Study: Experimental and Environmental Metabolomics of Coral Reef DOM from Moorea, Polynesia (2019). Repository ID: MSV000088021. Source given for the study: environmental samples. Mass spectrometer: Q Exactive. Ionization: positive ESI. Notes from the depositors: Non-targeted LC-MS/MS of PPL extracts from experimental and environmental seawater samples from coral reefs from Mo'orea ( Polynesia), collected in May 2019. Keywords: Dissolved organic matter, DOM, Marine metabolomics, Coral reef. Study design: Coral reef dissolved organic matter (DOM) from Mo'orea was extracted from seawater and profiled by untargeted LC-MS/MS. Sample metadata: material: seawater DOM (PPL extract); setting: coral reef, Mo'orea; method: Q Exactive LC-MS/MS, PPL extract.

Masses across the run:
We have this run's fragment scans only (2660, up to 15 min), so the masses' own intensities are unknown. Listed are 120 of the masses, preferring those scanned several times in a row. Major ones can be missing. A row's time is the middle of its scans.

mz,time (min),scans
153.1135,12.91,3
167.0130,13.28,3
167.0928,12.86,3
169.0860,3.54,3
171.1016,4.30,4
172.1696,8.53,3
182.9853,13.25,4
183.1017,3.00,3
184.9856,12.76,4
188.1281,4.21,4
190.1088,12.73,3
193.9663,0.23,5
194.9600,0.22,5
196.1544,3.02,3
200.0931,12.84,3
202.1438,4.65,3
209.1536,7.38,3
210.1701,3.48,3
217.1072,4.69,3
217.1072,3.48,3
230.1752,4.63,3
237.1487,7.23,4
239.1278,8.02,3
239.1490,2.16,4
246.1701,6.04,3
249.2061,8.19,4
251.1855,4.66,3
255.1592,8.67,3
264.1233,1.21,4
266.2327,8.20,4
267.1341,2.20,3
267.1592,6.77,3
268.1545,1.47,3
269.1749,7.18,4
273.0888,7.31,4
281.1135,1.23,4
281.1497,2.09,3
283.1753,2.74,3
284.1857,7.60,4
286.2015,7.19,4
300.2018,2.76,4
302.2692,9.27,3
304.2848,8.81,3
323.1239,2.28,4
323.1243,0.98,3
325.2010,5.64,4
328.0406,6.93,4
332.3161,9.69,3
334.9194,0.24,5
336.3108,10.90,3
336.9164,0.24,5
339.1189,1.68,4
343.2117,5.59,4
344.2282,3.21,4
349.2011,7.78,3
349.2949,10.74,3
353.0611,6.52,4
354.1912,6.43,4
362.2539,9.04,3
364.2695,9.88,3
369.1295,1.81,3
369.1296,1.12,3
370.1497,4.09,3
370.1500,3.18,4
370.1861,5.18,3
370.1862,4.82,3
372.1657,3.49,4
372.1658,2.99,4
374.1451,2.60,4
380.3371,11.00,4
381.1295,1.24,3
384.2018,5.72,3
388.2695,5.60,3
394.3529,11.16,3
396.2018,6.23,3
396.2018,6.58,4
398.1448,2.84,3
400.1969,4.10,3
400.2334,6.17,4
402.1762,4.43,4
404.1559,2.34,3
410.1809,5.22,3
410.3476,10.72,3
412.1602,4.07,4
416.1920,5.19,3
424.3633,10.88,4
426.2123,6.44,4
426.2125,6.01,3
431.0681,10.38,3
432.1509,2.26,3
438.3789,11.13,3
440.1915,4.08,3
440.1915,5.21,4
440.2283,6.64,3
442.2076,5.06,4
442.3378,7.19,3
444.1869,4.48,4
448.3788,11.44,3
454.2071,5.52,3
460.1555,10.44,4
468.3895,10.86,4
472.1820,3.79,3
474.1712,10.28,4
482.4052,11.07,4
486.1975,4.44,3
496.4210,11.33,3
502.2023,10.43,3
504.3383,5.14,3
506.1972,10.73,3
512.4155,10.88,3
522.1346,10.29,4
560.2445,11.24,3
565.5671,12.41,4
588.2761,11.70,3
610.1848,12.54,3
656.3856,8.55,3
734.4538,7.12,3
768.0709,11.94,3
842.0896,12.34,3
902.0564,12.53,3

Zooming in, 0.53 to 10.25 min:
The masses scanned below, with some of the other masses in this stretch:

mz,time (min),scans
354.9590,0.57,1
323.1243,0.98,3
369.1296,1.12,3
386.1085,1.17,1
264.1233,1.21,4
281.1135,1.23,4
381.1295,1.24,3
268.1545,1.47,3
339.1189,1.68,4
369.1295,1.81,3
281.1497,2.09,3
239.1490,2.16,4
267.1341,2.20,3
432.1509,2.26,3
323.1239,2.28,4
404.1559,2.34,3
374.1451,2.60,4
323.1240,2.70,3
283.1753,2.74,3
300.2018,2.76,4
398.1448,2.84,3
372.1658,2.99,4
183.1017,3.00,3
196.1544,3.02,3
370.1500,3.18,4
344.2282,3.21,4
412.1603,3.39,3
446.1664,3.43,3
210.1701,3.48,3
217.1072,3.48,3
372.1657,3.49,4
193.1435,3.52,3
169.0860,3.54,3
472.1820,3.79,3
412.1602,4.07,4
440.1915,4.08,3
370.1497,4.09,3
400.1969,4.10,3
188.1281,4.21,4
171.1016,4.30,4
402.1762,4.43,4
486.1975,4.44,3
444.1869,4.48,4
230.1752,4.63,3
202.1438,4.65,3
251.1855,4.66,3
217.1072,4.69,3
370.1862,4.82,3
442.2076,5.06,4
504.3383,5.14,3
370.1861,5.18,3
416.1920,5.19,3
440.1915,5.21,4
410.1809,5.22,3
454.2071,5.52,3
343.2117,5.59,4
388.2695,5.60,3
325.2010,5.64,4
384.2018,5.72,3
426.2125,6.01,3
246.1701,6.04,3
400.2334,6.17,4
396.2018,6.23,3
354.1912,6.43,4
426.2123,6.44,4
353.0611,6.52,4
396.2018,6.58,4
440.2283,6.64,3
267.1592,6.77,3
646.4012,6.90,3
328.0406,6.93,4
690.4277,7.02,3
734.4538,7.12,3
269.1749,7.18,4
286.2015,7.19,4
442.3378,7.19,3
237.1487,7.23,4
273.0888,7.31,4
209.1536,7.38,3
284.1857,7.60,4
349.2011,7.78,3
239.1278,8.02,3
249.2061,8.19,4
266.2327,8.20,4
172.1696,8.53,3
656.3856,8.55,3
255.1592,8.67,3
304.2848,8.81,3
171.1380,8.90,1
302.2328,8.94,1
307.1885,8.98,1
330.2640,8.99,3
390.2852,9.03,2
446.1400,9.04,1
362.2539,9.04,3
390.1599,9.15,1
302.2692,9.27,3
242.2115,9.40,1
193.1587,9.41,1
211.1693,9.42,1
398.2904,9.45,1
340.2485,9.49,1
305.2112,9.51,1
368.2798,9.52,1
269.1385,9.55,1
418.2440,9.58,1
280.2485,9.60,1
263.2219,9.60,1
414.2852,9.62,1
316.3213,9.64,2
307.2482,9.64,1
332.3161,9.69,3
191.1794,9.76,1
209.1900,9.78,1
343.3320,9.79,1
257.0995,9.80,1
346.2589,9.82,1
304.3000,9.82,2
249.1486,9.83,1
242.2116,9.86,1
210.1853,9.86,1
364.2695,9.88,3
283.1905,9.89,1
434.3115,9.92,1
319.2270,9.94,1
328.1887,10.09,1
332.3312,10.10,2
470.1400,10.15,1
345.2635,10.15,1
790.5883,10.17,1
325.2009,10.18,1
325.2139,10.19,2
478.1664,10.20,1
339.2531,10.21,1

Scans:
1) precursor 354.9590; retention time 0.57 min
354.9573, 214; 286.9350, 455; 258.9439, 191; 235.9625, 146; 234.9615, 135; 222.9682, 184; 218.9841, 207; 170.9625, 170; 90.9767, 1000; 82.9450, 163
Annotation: Reads as inorganic or metal-containing ion. Confidence 0.65.

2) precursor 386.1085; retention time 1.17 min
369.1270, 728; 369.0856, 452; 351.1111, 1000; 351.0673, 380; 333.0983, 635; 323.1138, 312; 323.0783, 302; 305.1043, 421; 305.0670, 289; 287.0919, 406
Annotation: The ion is C16H20NO10+.

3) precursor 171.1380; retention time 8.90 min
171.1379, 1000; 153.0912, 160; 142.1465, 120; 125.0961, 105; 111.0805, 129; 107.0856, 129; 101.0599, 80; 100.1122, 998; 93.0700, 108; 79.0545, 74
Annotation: C10H19O2+; most likely C10H18O2 as [M+H]+. No structure assigned.

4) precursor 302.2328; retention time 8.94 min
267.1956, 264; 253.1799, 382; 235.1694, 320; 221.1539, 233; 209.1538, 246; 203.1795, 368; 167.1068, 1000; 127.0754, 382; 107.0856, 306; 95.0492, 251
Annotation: The ion is C16H32NO4+. Confidence 0.93.
Fragment ions: 267.1956 C16H27O3+ (loss of H2O + NH3) | 253.1799 C15H25O3+ | 235.1694 C15H23O2+ | 221.1539 C14H21O2+ | 209.1538 C13H21O2+ | 203.1795 C15H23+ | 127.0754 C7H11O2+ | 107.0856 C8H11+ | 95.0492 C6H7O+

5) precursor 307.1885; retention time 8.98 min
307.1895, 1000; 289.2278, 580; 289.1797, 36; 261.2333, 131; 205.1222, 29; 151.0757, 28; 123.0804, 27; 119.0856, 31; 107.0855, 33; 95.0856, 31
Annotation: The ion is C16H28NaO4+. Another ion of the same compound would help confirm this.

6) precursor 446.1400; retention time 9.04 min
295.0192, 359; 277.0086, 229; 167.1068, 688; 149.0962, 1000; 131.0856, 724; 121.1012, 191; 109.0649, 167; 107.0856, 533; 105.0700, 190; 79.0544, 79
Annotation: Fragments with one fitting formula: 167.1068 C10H15O2+, 149.0962 C10H13O+, 131.0856 C10H11+, 121.1012 C9H13+, 109.0649 C7H9O+, 107.0856 C8H11+, 105.0700 C8H9+, 79.0544 C6H7+.

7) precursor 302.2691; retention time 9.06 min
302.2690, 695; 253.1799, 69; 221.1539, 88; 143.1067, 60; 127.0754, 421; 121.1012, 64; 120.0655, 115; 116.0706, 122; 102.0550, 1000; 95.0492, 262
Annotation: Likely CCCCCCCCCCCCCNC(C(=O)O)C(C)O or a close isomer (C17H35NO3, [M+H]+). Confidence 0.77.
Fragment ions: 302.2690 C17H36NO3+ precursor | 143.1067 C8H15O2+ | 127.0754 C7H11O2+ | 121.1012 C9H13+ | 120.0655 C4H10NO3+ | 116.0706 C5H10NO2+ | 102.0550 C4H8NO2+ | 95.0492 C6H7O+
Structure candidates for C17H35NO3 [M+H]+, most likely first: CCCCCCCCCCCCCNC(C(=O)O)C(C)O: 0.22 | none of these: 0.78

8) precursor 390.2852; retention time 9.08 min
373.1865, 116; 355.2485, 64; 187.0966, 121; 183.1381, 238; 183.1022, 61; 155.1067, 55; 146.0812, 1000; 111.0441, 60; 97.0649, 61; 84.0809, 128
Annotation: Best ion formula, uncertain: C20H40NO6+. Confidence 0.51.
Fragment ions: 355.2485 C20H35O5+ (loss of H2O + NH3) | 187.0966 C9H15O4+ | 183.1381 C11H19O2+ | 183.1022 C10H15O3+ | 155.1067 C9H15O2+ | 111.0441 C6H7O2+ | 97.0649 C6H9O+

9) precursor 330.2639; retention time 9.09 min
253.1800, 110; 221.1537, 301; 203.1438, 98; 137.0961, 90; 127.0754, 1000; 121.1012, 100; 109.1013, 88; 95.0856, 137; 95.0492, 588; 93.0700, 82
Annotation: C18H36NO4+; most likely C18H32O4 as [M+NH4]+. No structure assigned. Confidence 0.88.
Fragment ions: 253.1800 C15H25O3+ | 137.0961 C9H13O+ | 127.0754 C7H11O2+ | 121.1012 C9H13+ | 109.1013 C8H13+ | 95.0856 C7H11+ | 95.0492 C6H7O+ | 93.0700 C7H9+

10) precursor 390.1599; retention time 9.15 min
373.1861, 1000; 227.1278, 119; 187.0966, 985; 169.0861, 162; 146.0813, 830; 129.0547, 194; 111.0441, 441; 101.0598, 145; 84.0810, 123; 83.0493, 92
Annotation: Fragments with one fitting formula: 169.0861 C9H13O3+, 146.0813 C6H12NO3+, 129.0547 C6H9O3+, 111.0441 C6H7O2+, 101.0598 C5H9O2+, 84.0810 C5H10N+, 83.0493 C5H7O+.

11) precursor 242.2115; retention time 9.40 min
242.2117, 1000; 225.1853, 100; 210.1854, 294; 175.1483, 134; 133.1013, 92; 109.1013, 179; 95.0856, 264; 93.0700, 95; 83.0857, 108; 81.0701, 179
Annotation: The ion is C14H28NO2+. Confidence 1.00.
Fragment ions: 242.2117 C14H28NO2+ precursor | 225.1853 C14H25O2+ (loss of NH3) | 210.1854 C13H24NO+ (loss of CH4O) | 175.1483 C13H19+ | 133.1013 C10H13+ | 109.1013 C8H13+ | 95.0856 C7H11+ | 93.0700 C7H9+ | 83.0857 C6H11+ | 81.0701 C6H9+

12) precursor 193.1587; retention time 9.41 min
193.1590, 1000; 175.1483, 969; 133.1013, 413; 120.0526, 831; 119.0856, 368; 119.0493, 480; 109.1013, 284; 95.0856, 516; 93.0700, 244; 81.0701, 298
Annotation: The ion is C13H21O+. Possibly formed in the source. Confidence 1.00.
Fragment ions: 193.1590 C13H21O+ precursor | 175.1483 C13H19+ (loss of H2O) | 133.1013 C10H13+ (loss of C3H8O) | 119.0856 C9H11+ (loss of C4H10O) | 109.1013 C8H13+ (loss of C5H8O) | 95.0856 C7H11+ (loss of C6H10O) | 93.0700 C7H9+ | 81.0701 C6H9+

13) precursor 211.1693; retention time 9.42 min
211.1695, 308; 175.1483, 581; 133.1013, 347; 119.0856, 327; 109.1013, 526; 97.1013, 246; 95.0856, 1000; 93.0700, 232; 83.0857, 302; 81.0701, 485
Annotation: Likely the lipid FA 13:1;O (C13H24O3, [M+H-H2O]+). Confidence 0.72.
Fragment ions: 211.1695 C13H23O2+ precursor | 175.1483 C13H19+ (loss of 2 H2O) | 133.1013 C10H13+ | 109.1013 C8H13+ | 97.1013 C7H13+ | 95.0856 C7H11+ | 93.0700 C7H9+ | 83.0857 C6H11+ | 81.0701 C6H9+

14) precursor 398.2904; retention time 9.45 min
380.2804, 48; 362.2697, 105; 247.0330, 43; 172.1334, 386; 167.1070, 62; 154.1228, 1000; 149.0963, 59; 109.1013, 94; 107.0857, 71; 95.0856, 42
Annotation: C22H40NO5+; most likely C22H39NO5 as [M+H]+. No structure assigned. Confidence 0.97. Class: Fatty Acyls.
Fragment ions: 380.2804 C22H38NO4+ (loss of H2O) | 362.2697 C22H36NO3+ (loss of 2 H2O) | 172.1334 C9H18NO2+ | 167.1070 C10H15O2+ | 154.1228 C9H16NO+ | 149.0963 C10H13O+ | 109.1013 C8H13+ | 107.0857 C8H11+ | 95.0856 C7H11+
Structure candidates for C22H39NO5 [M+H]+, most likely first: O=C(O)CCCCCCCCCCCC(=O)NCC1(CC(=O)O)CCCCC1 (in silico): 0.10 | none of these: 0.90

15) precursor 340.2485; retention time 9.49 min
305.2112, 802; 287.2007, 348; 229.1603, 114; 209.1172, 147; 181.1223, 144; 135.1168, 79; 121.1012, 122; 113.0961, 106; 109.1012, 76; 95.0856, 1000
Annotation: C19H34NO4+; most likely C19H30O4 as [M+NH4]+. No structure assigned. Confidence 0.97.
Fragment ions: 305.2112 C19H29O3+ (loss of H2O + NH3) | 287.2007 C19H27O2+ (loss of 2 H2O + NH3) | 209.1172 C12H17O3+ | 181.1223 C11H17O2+ | 135.1168 C10H15+ | 121.1012 C9H13+ | 113.0961 C7H13O+ | 109.1012 C8H13+ | 95.0856 C7H11+

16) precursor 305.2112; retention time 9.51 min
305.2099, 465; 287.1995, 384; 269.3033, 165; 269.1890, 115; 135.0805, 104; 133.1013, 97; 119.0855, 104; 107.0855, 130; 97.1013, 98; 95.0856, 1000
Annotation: Elutes with scan 15, and together they fit one molecule, C19H30O4, as [M+NH4]+ there and [M+H-H2O]+ here. The ion is then C19H29O3+.
Fragment ions: 305.2099 C19H29O3+ precursor | 135.0805 C9H11O+ | 133.1013 C10H13+ | 119.0855 C9H11+ | 107.0855 C8H11+ | 97.1013 C7H13+ | 95.0856 C7H11+

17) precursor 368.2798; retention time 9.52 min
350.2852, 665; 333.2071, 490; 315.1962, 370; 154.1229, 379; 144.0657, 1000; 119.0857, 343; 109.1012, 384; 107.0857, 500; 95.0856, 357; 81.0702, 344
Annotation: The ion is C21H38NO4+. Confidence 0.91.
Fragment ions: 154.1229 C9H16NO+ | 144.0657 C6H10NO3+ | 119.0857 C9H11+ | 109.1012 C8H13+ | 107.0857 C8H11+ | 95.0856 C7H11+ | 81.0702 C6H9+

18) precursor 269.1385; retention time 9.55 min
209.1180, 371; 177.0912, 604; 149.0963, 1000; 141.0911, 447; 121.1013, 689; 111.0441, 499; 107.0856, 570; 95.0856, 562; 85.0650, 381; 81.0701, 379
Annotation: The ion is C14H21O5+. Confidence 1.00.
Fragment ions: 209.1180 C12H17O3+ (loss of C2H4O2) | 177.0912 C11H13O2+ (loss of C3H8O3) | 149.0963 C10H13O+ | 141.0911 C8H13O2+ | 121.1013 C9H13+ | 111.0441 C6H7O2+ | 107.0856 C8H11+ | 95.0856 C7H11+ | 85.0650 C5H9O+ | 81.0701 C6H9+

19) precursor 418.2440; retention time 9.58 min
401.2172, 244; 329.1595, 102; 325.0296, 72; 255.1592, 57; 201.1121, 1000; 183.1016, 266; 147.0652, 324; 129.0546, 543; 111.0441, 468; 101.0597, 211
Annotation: [M+NH4]+ of C20H32O8. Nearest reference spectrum (AA-BD)2 cylic, C1(=O)CCCCC(=O)OCCCCOC(=O)CCCCC(=O)OCCCCO1; the fit is partial, so an isomer is as likely.
Fragment ions: 401.2172 C20H33O8+ (loss of NH3) | 255.1592 C14H23O4+ | 201.1121 C10H17O4+ | 183.1016 C10H15O3+ | 147.0652 C6H11O4+ | 129.0546 C6H9O3+ | 111.0441 C6H7O2+ | 101.0597 C5H9O2+

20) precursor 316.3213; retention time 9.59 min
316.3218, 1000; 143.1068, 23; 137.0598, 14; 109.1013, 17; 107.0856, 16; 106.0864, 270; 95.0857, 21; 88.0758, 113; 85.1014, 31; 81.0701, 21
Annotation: The ion is C19H42NO2+. Confidence 1.00.
Fragment ions: 316.3218 C19H42NO2+ precursor | 143.1068 C8H15O2+ | 109.1013 C8H13+ | 107.0856 C8H11+ | 95.0857 C7H11+ | 85.1014 C6H13+ | 81.0701 C6H9+

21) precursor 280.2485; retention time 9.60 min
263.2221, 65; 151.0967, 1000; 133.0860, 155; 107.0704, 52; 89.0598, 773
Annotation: C14H34NO4+; most likely C14H30O4 as [M+NH4]+. No structure assigned. Confidence 0.99. Class: Organooxygen compounds.
Fragment ions: 263.2221 C14H31O4+ (loss of NH3) | 151.0967 C6H15O4+ | 107.0704 C4H11O3+
Structure candidates for C14H30O4 [M+NH4]+, most likely first: 2-[2-(2-octoxyethoxy)ethoxy]ethanol, CCCCCCCCOCCOCCOCCO: 0.43 | none of these: 0.57

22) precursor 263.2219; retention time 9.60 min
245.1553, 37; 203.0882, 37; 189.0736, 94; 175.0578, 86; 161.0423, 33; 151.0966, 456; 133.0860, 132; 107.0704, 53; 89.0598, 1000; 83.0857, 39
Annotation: Elutes with scan 21, and the two masses fit one molecule, C14H30O4, as [M+NH4]+ there and [M+H]+ here. Tentatively 2-[2-(2-octoxyethoxy)ethoxy]ethanol, CCCCCCCCOCCOCCOCCO or a related isomer (C14H30O4, [M+H]+). Confidence 0.51. Class: Organooxygen compounds.
Fragment ions: 151.0966 C6H15O4+ | 107.0704 C4H11O3+
Structure candidates for C14H30O4 [M+H]+, most likely first: 2-[2-(2-octoxyethoxy)ethoxy]ethanol, CCCCCCCCOCCOCCOCCO: 0.14 | none of these: 0.86

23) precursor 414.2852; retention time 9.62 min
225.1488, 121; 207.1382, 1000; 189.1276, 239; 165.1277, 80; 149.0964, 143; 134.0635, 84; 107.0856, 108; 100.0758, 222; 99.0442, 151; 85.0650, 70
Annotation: The ion is C22H40NO6+. Confidence 0.91.
Fragment ions: 225.1488 C13H21O3+ | 207.1382 C13H19O2+ | 189.1276 C13H17O+ | 165.1277 C11H17O+ | 149.0964 C10H13O+ | 107.0856 C8H11+ | 99.0442 C5H7O2+ | 85.0650 C5H9O+

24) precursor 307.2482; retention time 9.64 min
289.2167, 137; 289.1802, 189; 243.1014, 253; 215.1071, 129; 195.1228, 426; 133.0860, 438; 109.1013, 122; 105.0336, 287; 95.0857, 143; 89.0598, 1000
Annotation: C16H35O5+; most likely C16H34O5 as [M+H]+. No structure assigned. Confidence 0.98. Class: Organooxygen compounds.
Fragment ions: 195.1228 C8H19O5+ | 133.0860 C6H13O3+ | 109.1013 C8H13+ | 95.0857 C7H11+ | 89.0598 C4H9O2+
Structure candidates for C16H34O5 [M+H]+, most likely first: CCCCCCCCOCCOCCOCCOCCO: 0.28 | none of these: 0.72

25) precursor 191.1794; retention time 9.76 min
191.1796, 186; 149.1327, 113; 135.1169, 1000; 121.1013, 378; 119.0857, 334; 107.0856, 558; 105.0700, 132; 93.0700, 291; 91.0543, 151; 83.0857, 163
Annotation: The ion is C14H23+. Confidence 1.00.
Fragment ions: 191.1796 C14H23+ precursor | 149.1327 C11H17+ (loss of C3H6) | 135.1169 C10H15+ (loss of C4H8) | 121.1013 C9H13+ (loss of C5H10) | 119.0857 C9H11+ (loss of C5H12) | 107.0856 C8H11+ (loss of C6H12) | 105.0700 C8H9+ (loss of C6H14) | 93.0700 C7H9+ (loss of C7H14) | 91.0543 C7H7+ | 83.0857 C6H11+

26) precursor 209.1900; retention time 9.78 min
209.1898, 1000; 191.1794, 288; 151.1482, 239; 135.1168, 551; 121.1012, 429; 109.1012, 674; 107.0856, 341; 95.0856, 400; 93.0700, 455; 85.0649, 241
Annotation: The ion is C14H25O+. Confidence 1.00.
Fragment ions: 209.1898 C14H25O+ precursor | 191.1794 C14H23+ (loss of H2O) | 151.1482 C11H19+ (loss of C3H6O) | 135.1168 C10H15+ (loss of C4H10O) | 121.1012 C9H13+ (loss of C5H12O) | 109.1012 C8H13+ | 107.0856 C8H11+ | 95.0856 C7H11+ | 93.0700 C7H9+ | 85.0649 C5H9O+

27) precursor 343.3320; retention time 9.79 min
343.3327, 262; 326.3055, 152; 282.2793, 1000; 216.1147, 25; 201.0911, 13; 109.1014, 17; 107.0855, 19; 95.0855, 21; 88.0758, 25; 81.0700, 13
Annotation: C20H43N2O2+; most likely C20H42N2O2 as [M+H]+. No structure assigned. Confidence 0.99.
Fragment ions: 343.3327 C20H43N2O2+ precursor | 326.3055 C20H40NO2+ (loss of NH3) | 282.2793 C18H36NO+ (loss of C2H7NO)
Structure candidates for C20H42N2O2 [M+H]+, most likely first: N-[2-(2-hydroxyethylamino)ethyl]hexadecanamide, CCCCCCCCCCCCCCCC(=O)NCCNCCO: 0.16 | CCCCCCCCCCCCCCCC(=O)N(CCN)CCO (in silico): 0.06 | none of these: 0.78

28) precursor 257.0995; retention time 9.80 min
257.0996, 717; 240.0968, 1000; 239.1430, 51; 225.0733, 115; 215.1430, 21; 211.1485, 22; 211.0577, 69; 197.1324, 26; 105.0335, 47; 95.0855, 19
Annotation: C16H17OS+; most likely C16H16OS as [M+H]+. No structure assigned. Confidence 0.90.
Fragment ions: 257.0996 C16H17OS+ precursor | 240.0968 C16H16S+• | 225.0733 C15H13S+ (loss of CH4O) | 211.0577 C14H11S+ (loss of C2H6O) | 105.0335 C7H5O+
Structure candidates for C16H16OS [M+H]+, most likely first: 3-ethyl-8-methyl-6H-benzo[c]thiochromene 5-oxide, CCc1ccc2c(c1)S(=O)Cc1cc(C)ccc1-2: 0.04 | 2,9,9-trimethylthioxanthene 10-oxide, Cc1ccc2c(c1)C(C)(C)c1ccccc1S2=O: 0.03 | CCc1ccc2c(c1)S(=O)c1cc(CC)ccc1-2 (in silico): 0.03 | none of these: 0.90

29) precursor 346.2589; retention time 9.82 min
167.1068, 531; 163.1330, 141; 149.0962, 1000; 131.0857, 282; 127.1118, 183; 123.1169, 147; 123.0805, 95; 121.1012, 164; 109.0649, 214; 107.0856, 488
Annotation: The ion is C18H36NO5+. Confidence 0.99.
Fragment ions: 167.1068 C10H15O2+ | 163.1330 C8H19O3+ | 149.0962 C10H13O+ | 131.0857 C10H11+ | 127.1118 C8H15O+ | 123.1169 C9H15+ | 123.0805 C8H11O+ | 121.1012 C9H13+ | 109.0649 C7H9O+ | 107.0856 C8H11+

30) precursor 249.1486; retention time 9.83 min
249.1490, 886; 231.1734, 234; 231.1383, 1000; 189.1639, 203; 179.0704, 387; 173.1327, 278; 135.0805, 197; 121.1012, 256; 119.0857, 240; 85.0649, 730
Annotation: C15H21O3+; most likely C15H20O3 as [M+H]+. No structure assigned. Confidence 0.87.
Fragment ions: 249.1490 C15H21O3+ precursor | 231.1383 C15H19O2+ (loss of H2O) | 179.0704 C10H11O3+ (loss of C5H10) | 173.1327 C13H17+ (loss of C2H4O3) | 135.0805 C9H11O+ | 121.1012 C9H13+ | 119.0857 C9H11+ | 85.0649 C5H9O+

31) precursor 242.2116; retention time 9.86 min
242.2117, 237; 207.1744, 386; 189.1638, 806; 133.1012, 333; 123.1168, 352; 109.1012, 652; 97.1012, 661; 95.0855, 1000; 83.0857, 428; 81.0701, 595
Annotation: The ion is C14H28NO2+. Confidence 1.00.
Fragment ions: 242.2117 C14H28NO2+ precursor | 207.1744 C14H23O+ (loss of H2O + NH3) | 189.1638 C14H21+ (loss of 2 H2O + NH3) | 133.1012 C10H13+ | 123.1168 C9H15+ | 109.1012 C8H13+ | 97.1012 C7H13+ | 95.0855 C7H11+ | 83.0857 C6H11+ | 81.0701 C6H9+

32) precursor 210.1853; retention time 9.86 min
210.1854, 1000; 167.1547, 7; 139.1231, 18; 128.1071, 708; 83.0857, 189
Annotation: C13H24NO+; most likely C13H23NO as [M+H]+. No structure assigned. Confidence 0.91.
Fragment ions: 210.1854 C13H24NO+ precursor | 128.1071 C7H14NO+ (loss of C6H10) | 83.0857 C6H11+

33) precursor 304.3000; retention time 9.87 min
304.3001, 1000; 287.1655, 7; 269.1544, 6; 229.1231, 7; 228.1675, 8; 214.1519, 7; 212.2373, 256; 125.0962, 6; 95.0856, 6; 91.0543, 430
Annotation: Benzododecinium, CCCCCCCCCCCC[N+](C)(C)Cc1ccccc1 or a close isomer (C21H38N, [M]+). Confidence 0.97. Class: Benzene and substituted derivatives.
Fragment ions: 304.3001 C21H38N+ precursor | 212.2373 C14H30N+ (loss of C7H8) | 91.0543 C7H7+

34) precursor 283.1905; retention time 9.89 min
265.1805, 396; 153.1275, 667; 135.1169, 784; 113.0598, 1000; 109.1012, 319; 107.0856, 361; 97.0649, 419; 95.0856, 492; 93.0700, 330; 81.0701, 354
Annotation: The ion is C16H27O4+. Confidence 1.00.
Fragment ions: 265.1805 C16H25O3+ (loss of H2O) | 153.1275 C10H17O+ | 135.1169 C10H15+ | 113.0598 C6H9O2+ | 109.1012 C8H13+ | 107.0856 C8H11+ | 97.0649 C6H9O+ | 95.0856 C7H11+ | 93.0700 C7H9+ | 81.0701 C6H9+

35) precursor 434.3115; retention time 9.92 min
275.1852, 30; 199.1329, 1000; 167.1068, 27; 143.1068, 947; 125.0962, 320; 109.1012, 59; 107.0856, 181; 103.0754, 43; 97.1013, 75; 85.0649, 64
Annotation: C22H44NO7+; most likely C22H40O7 as [M+NH4]+. No structure assigned. Confidence 0.90.
Fragment ions: 199.1329 C11H19O3+ | 143.1068 C8H15O2+ | 125.0962 C8H13O+ | 109.1012 C8H13+ | 107.0856 C8H11+ | 103.0754 C5H11O2+ | 97.1013 C7H13+ | 85.0649 C5H9O+

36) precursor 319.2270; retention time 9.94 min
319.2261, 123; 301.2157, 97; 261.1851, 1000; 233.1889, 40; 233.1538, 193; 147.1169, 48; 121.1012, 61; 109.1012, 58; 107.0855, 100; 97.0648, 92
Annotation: The ion is C20H31O3+. Confidence 1.00.
Fragment ions: 319.2261 C20H31O3+ precursor | 301.2157 C20H29O2+ (loss of H2O) | 261.1851 C17H25O2+ (loss of C3H6O) | 233.1538 C15H21O2+ (loss of C5H10O) | 147.1169 C11H15+ | 121.1012 C9H13+ | 109.1012 C8H13+ | 107.0855 C8H11+ | 97.0648 C6H9O+

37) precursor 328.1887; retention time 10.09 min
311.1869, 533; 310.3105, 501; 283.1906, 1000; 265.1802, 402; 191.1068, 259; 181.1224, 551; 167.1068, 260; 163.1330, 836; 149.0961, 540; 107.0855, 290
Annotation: Fragments with one fitting formula: 167.1068 C10H15O2+, 163.1330 C8H19O3+, 149.0961 C10H13O+, 107.0855 C8H11+.

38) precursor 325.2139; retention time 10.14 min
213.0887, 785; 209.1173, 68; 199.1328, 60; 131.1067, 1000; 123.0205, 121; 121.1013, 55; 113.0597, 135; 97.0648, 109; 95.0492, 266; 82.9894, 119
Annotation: Best ion formula, uncertain: C15H34O5P+. This scan alone may not settle the call. Confidence 0.77.
Fragment ions: 213.0887 C7H18O5P+ | 131.1067 C7H15O2+ | 123.0205 C3H8O3P+ | 121.1013 C9H13+ | 113.0597 C6H9O2+ | 97.0648 C6H9O+ | 95.0492 C6H7O+ | 82.9894 H4O3P+

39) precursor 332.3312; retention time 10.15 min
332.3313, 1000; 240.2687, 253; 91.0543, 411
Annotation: Benzyl-dimethyl-tetradecylammonium, CCCCCCCCCCCCCC[N+](C)(C)Cc1ccccc1 or a close isomer (C23H42N, [M]+). Confidence 0.97. Class: Benzene and substituted derivatives.
Fragment ions: 332.3313 C23H42N+ precursor | 240.2687 C16H34N+ (loss of C7H8) | 91.0543 C7H7+

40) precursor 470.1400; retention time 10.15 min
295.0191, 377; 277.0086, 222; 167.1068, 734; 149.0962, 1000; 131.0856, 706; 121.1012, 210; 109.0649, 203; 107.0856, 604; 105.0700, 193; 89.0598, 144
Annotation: Candidate ion formulas, none certain: C28H21FNO5+, score 0.53. Assuming C28H21FNO5+: fragments: 149.0962 C10H13O+, 131.0856 C10H11+, 109.0649 C7H9O+, 107.0856 C8H11+, 105.0700 C8H9+.

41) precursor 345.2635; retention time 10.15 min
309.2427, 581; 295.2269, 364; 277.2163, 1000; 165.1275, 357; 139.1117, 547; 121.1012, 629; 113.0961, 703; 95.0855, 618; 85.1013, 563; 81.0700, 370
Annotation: Tentatively the lipid FA 18:1;O3 methyl ester (C19H36O5, [M+H]+). Confidence 0.54.
Fragment ions: 309.2427 C19H33O3+ (loss of 2 H2O) | 295.2269 C18H31O3+ | 277.2163 C18H29O2+ | 165.1275 C11H17O+ | 139.1117 C9H15O+ | 121.1012 C9H13+ | 113.0961 C7H13O+ | 95.0855 C7H11+ | 85.1013 C6H13+ | 81.0700 C6H9+

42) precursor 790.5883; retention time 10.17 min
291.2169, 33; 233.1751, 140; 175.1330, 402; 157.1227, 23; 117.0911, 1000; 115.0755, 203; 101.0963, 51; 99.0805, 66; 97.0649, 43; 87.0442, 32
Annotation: [M+NH4]+ of C39H80O14, probably CC(O)COC(C)COC(C)COC(C)COC(C)COC(C)COC(C)COC(C)COC(C)COC(C)COC(C)COC(C)COC(C)CO. Confidence 0.76. Class: Organooxygen compounds.
Fragment ions: 233.1751 C12H25O4+ | 175.1330 C9H19O3+ | 117.0911 C6H13O2+ | 115.0755 C6H11O2+ | 101.0963 C6H13O+ | 99.0805 C6H11O+ | 97.0649 C6H9O+
Structure candidates for C39H80O14 [M+NH4]+, most likely first: CC(O)COC(C)COC(C)COC(C)COC(C)COC(C)COC(C)COC(C)COC(C)COC(C)COC(C)COC(C)COC(C)CO: 0.76 | none of these: 0.24

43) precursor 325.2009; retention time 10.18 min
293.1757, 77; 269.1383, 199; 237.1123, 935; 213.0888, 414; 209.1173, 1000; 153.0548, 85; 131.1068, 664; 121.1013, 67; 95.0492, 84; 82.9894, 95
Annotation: C18H29O5+; most likely C18H28O5 as [M+H]+. No structure assigned. Confidence 0.90.
Fragment ions: 293.1757 C17H25O4+ (loss of CH4O) | 269.1383 C14H21O5+ (loss of C4H8) | 237.1123 C13H17O4+ (loss of C5H12O) | 209.1173 C12H17O3+ | 153.0548 C8H9O3+ | 131.1068 C7H15O2+ | 121.1013 C9H13+ | 95.0492 C6H7O+

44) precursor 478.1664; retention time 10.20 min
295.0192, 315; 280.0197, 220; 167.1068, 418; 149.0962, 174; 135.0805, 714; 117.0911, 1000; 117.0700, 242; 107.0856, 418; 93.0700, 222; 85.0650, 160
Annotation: Fragments with one fitting formula: 167.1068 C10H15O2+, 149.0962 C10H13O+, 135.0805 C9H11O+, 117.0911 C6H13O2+, 117.0700 C9H9+, 107.0856 C8H11+, 93.0700 C7H9+, 85.0650 C5H9O+.

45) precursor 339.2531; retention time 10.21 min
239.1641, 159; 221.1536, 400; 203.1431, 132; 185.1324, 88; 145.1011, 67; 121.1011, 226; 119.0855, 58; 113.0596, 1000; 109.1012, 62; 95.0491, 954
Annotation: C20H35O4+; most likely C20H34O4 as [M+H]+. No structure assigned. Confidence 0.88.
Fragment ions: 239.1641 C14H23O3+ | 221.1536 C14H21O2+ | 185.1324 C14H17+ | 145.1011 C11H13+ | 121.1011 C9H13+ | 119.0855 C9H11+ | 113.0596 C6H9O2+ | 109.1012 C8H13+ | 95.0491 C6H7O+

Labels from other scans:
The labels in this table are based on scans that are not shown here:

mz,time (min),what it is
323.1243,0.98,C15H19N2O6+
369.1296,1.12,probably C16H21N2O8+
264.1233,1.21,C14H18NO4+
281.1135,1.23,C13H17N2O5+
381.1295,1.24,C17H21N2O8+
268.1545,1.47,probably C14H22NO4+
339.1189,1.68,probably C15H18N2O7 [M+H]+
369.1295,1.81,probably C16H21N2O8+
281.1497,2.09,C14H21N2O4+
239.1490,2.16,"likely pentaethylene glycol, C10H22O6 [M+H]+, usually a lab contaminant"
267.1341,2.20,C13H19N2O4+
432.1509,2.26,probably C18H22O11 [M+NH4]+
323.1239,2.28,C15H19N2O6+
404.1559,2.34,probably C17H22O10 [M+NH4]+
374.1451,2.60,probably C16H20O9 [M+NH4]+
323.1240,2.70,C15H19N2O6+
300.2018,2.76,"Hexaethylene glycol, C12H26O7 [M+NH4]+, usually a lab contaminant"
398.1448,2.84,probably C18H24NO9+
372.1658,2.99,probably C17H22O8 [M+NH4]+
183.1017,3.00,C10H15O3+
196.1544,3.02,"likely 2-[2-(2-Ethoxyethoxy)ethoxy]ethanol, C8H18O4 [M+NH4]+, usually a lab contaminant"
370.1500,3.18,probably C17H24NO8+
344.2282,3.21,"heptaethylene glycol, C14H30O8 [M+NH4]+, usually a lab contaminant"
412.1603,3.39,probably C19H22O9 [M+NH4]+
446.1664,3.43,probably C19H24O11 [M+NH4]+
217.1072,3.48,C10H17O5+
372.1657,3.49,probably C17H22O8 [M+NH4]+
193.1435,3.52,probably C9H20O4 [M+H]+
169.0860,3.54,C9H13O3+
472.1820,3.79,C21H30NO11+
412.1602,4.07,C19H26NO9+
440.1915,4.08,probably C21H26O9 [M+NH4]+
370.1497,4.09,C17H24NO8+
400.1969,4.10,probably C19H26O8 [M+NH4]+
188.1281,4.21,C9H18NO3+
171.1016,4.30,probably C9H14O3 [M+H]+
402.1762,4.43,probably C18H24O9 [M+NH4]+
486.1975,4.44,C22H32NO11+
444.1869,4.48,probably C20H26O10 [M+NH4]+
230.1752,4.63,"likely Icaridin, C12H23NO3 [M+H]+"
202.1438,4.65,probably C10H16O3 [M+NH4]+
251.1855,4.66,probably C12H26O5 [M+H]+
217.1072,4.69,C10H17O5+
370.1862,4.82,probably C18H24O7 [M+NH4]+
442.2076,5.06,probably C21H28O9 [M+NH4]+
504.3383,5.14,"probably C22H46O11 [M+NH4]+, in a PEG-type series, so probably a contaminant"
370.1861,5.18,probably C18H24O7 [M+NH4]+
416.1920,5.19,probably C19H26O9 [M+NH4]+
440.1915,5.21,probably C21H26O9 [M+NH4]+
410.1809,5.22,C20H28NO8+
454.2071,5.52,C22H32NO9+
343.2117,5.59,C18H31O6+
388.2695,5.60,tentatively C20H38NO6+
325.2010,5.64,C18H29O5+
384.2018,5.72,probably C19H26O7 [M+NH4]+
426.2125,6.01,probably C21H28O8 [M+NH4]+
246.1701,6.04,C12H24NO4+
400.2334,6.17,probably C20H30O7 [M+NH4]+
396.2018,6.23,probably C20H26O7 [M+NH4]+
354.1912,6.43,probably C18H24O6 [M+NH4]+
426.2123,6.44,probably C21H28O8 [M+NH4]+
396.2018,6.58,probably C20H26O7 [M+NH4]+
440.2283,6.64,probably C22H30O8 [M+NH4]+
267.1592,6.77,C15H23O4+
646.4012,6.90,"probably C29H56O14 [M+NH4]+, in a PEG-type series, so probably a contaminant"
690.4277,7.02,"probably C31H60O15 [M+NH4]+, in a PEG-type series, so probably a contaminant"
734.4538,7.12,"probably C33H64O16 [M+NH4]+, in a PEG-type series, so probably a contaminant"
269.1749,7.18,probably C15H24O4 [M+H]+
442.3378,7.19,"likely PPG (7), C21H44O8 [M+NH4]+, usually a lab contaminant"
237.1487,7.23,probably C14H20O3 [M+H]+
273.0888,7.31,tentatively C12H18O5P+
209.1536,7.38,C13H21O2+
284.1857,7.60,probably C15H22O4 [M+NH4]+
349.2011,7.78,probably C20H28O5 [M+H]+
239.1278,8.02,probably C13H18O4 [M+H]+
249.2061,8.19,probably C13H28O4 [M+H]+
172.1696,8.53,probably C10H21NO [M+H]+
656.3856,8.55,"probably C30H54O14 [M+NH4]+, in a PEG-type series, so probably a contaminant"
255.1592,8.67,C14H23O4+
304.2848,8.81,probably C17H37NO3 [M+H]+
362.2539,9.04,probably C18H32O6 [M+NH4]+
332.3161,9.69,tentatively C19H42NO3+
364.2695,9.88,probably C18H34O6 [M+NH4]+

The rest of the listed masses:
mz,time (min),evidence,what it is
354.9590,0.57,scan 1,probably an inorganic or metal-containing ion
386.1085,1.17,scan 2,probably C16H20NO10+
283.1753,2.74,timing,"probably [M+H]+ of the molecule that gives 300.2018 (Hexaethylene glycol), usually a lab contaminant"
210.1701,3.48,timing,probably [M+NH4]+ of the molecule that gives 193.1435 (C9H20O4)
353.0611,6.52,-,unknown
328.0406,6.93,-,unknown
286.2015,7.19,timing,probably [M+NH4]+ of the molecule that gives 269.1749 (C15H24O4)
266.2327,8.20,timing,probably [M+NH4]+ of the molecule that gives 249.2061 (C13H28O4)
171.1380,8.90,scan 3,probably C10H18O2 [M+H]+
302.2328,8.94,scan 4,C16H32NO4+
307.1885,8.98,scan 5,probably C16H28NaO4+
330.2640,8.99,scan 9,probably C18H32O4 [M+NH4]+
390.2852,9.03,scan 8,tentatively C20H40NO6+
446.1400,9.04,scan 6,unknown
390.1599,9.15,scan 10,unknown
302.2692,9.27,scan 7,"likely CCCCCCCCCCCCCNC(C(=O)O)C(C)O or an isomer, C17H35NO3 [M+H]+"
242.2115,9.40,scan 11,C14H28NO2+
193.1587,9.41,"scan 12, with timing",probably [M+H-2H2O]+ of the molecule that gives 211.1693 (likely FA 13:1;O)
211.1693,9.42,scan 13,"likely FA 13:1;O, C13H24O3 [M+H-H2O]+"
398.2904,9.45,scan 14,probably C22H39NO5 [M+H]+
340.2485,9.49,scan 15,probably C19H30O4 [M+NH4]+
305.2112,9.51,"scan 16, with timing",probably [M+H-H2O]+ of the molecule that gives 340.2485 (C19H30O4)
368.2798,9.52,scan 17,C21H38NO4+
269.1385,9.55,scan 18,C14H21O5+
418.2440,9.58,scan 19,"tentatively (AA-BD)2 cylic or an isomer, C20H32O8 [M+NH4]+, usually a lab contaminant"
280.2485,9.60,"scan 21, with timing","probably [M+NH4]+ of the molecule that gives 263.2219 (tentatively 2-[2-(2-octoxyethoxy)ethoxy]ethanol or an isomer), usually a lab contaminant"
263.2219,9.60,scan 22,"tentatively 2-[2-(2-octoxyethoxy)ethoxy]ethanol or an isomer, C14H30O4 [M+H]+, usually a lab contaminant"
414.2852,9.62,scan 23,C22H40NO6+
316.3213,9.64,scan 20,C19H42NO2+
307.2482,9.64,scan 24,probably C16H34O5 [M+H]+
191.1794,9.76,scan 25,C14H23+
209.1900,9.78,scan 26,C14H25O+
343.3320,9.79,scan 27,probably C20H42N2O2 [M+H]+
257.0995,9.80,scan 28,probably C16H16OS [M+H]+
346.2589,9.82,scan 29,C18H36NO5+
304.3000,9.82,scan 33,"Benzododecinium or an isomer, C21H38N [M]+, usually a lab contaminant"
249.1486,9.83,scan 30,probably C15H20O3 [M+H]+
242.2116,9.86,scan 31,C14H28NO2+
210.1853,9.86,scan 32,probably C13H23NO [M+H]+
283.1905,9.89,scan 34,C16H27O4+
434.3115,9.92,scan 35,probably C22H40O7 [M+NH4]+
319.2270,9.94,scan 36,C20H31O3+
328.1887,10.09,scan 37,unknown
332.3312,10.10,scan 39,"Benzyl-dimethyl-tetradecylammonium or an isomer, C23H42N [M]+, usually a lab contaminant"
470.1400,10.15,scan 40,unknown
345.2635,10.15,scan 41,"tentatively FA 18:1;O3 methyl ester, C19H36O5 [M+H]+"
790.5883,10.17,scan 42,"likely CC(O)COC(C)COC(C)COC(C)COC(C)COC(C)COC(C)COC(C)COC(C)COC(C)COC(C)COC(C)COC(C)CO, C39H80O14 [M+NH4]+, usually a lab contaminant"
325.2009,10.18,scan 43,probably C18H28O5 [M+H]+
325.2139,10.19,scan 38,tentatively C15H34O5P+
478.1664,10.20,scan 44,unknown
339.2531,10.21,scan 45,probably C20H34O4 [M+H]+

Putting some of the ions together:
- At 2.76 min, 2 masses probably come from one molecule, Hexaethylene glycol (C12H26O7), usually a lab contaminant: 300.2018 [M+NH4]+ and 283.1753 [M+H]+.
- At 3.52 min, 2 masses probably come from one molecule, C9H20O4: 193.1435 [M+H]+ and 210.1701 [M+NH4]+.
- At 7.18 min, 2 masses probably come from one molecule, C15H24O4: 269.1749 [M+H]+ and 286.2015 [M+NH4]+.
- At 8.19 min, 2 masses probably come from one molecule, C13H28O4: 249.2061 [M+H]+ and 266.2327 [M+NH4]+.
- At 9.42 min, 2 masses probably come from one molecule, likely FA 13:1;O (C13H24O3): 211.1693 [M+H-H2O]+ and 193.1587 [M+H-2H2O]+.
- At 9.49 min, 2 masses probably come from one molecule, C19H30O4: 340.2485 [M+NH4]+ and 305.2112 [M+H-H2O]+.
- At 9.60 min, 2 masses probably come from one molecule, tentatively 2-[2-(2-octoxyethoxy)ethoxy]ethanol or an isomer (C14H30O4), usually a lab contaminant: 263.2219 [M+H]+ and 280.2485 [M+NH4]+.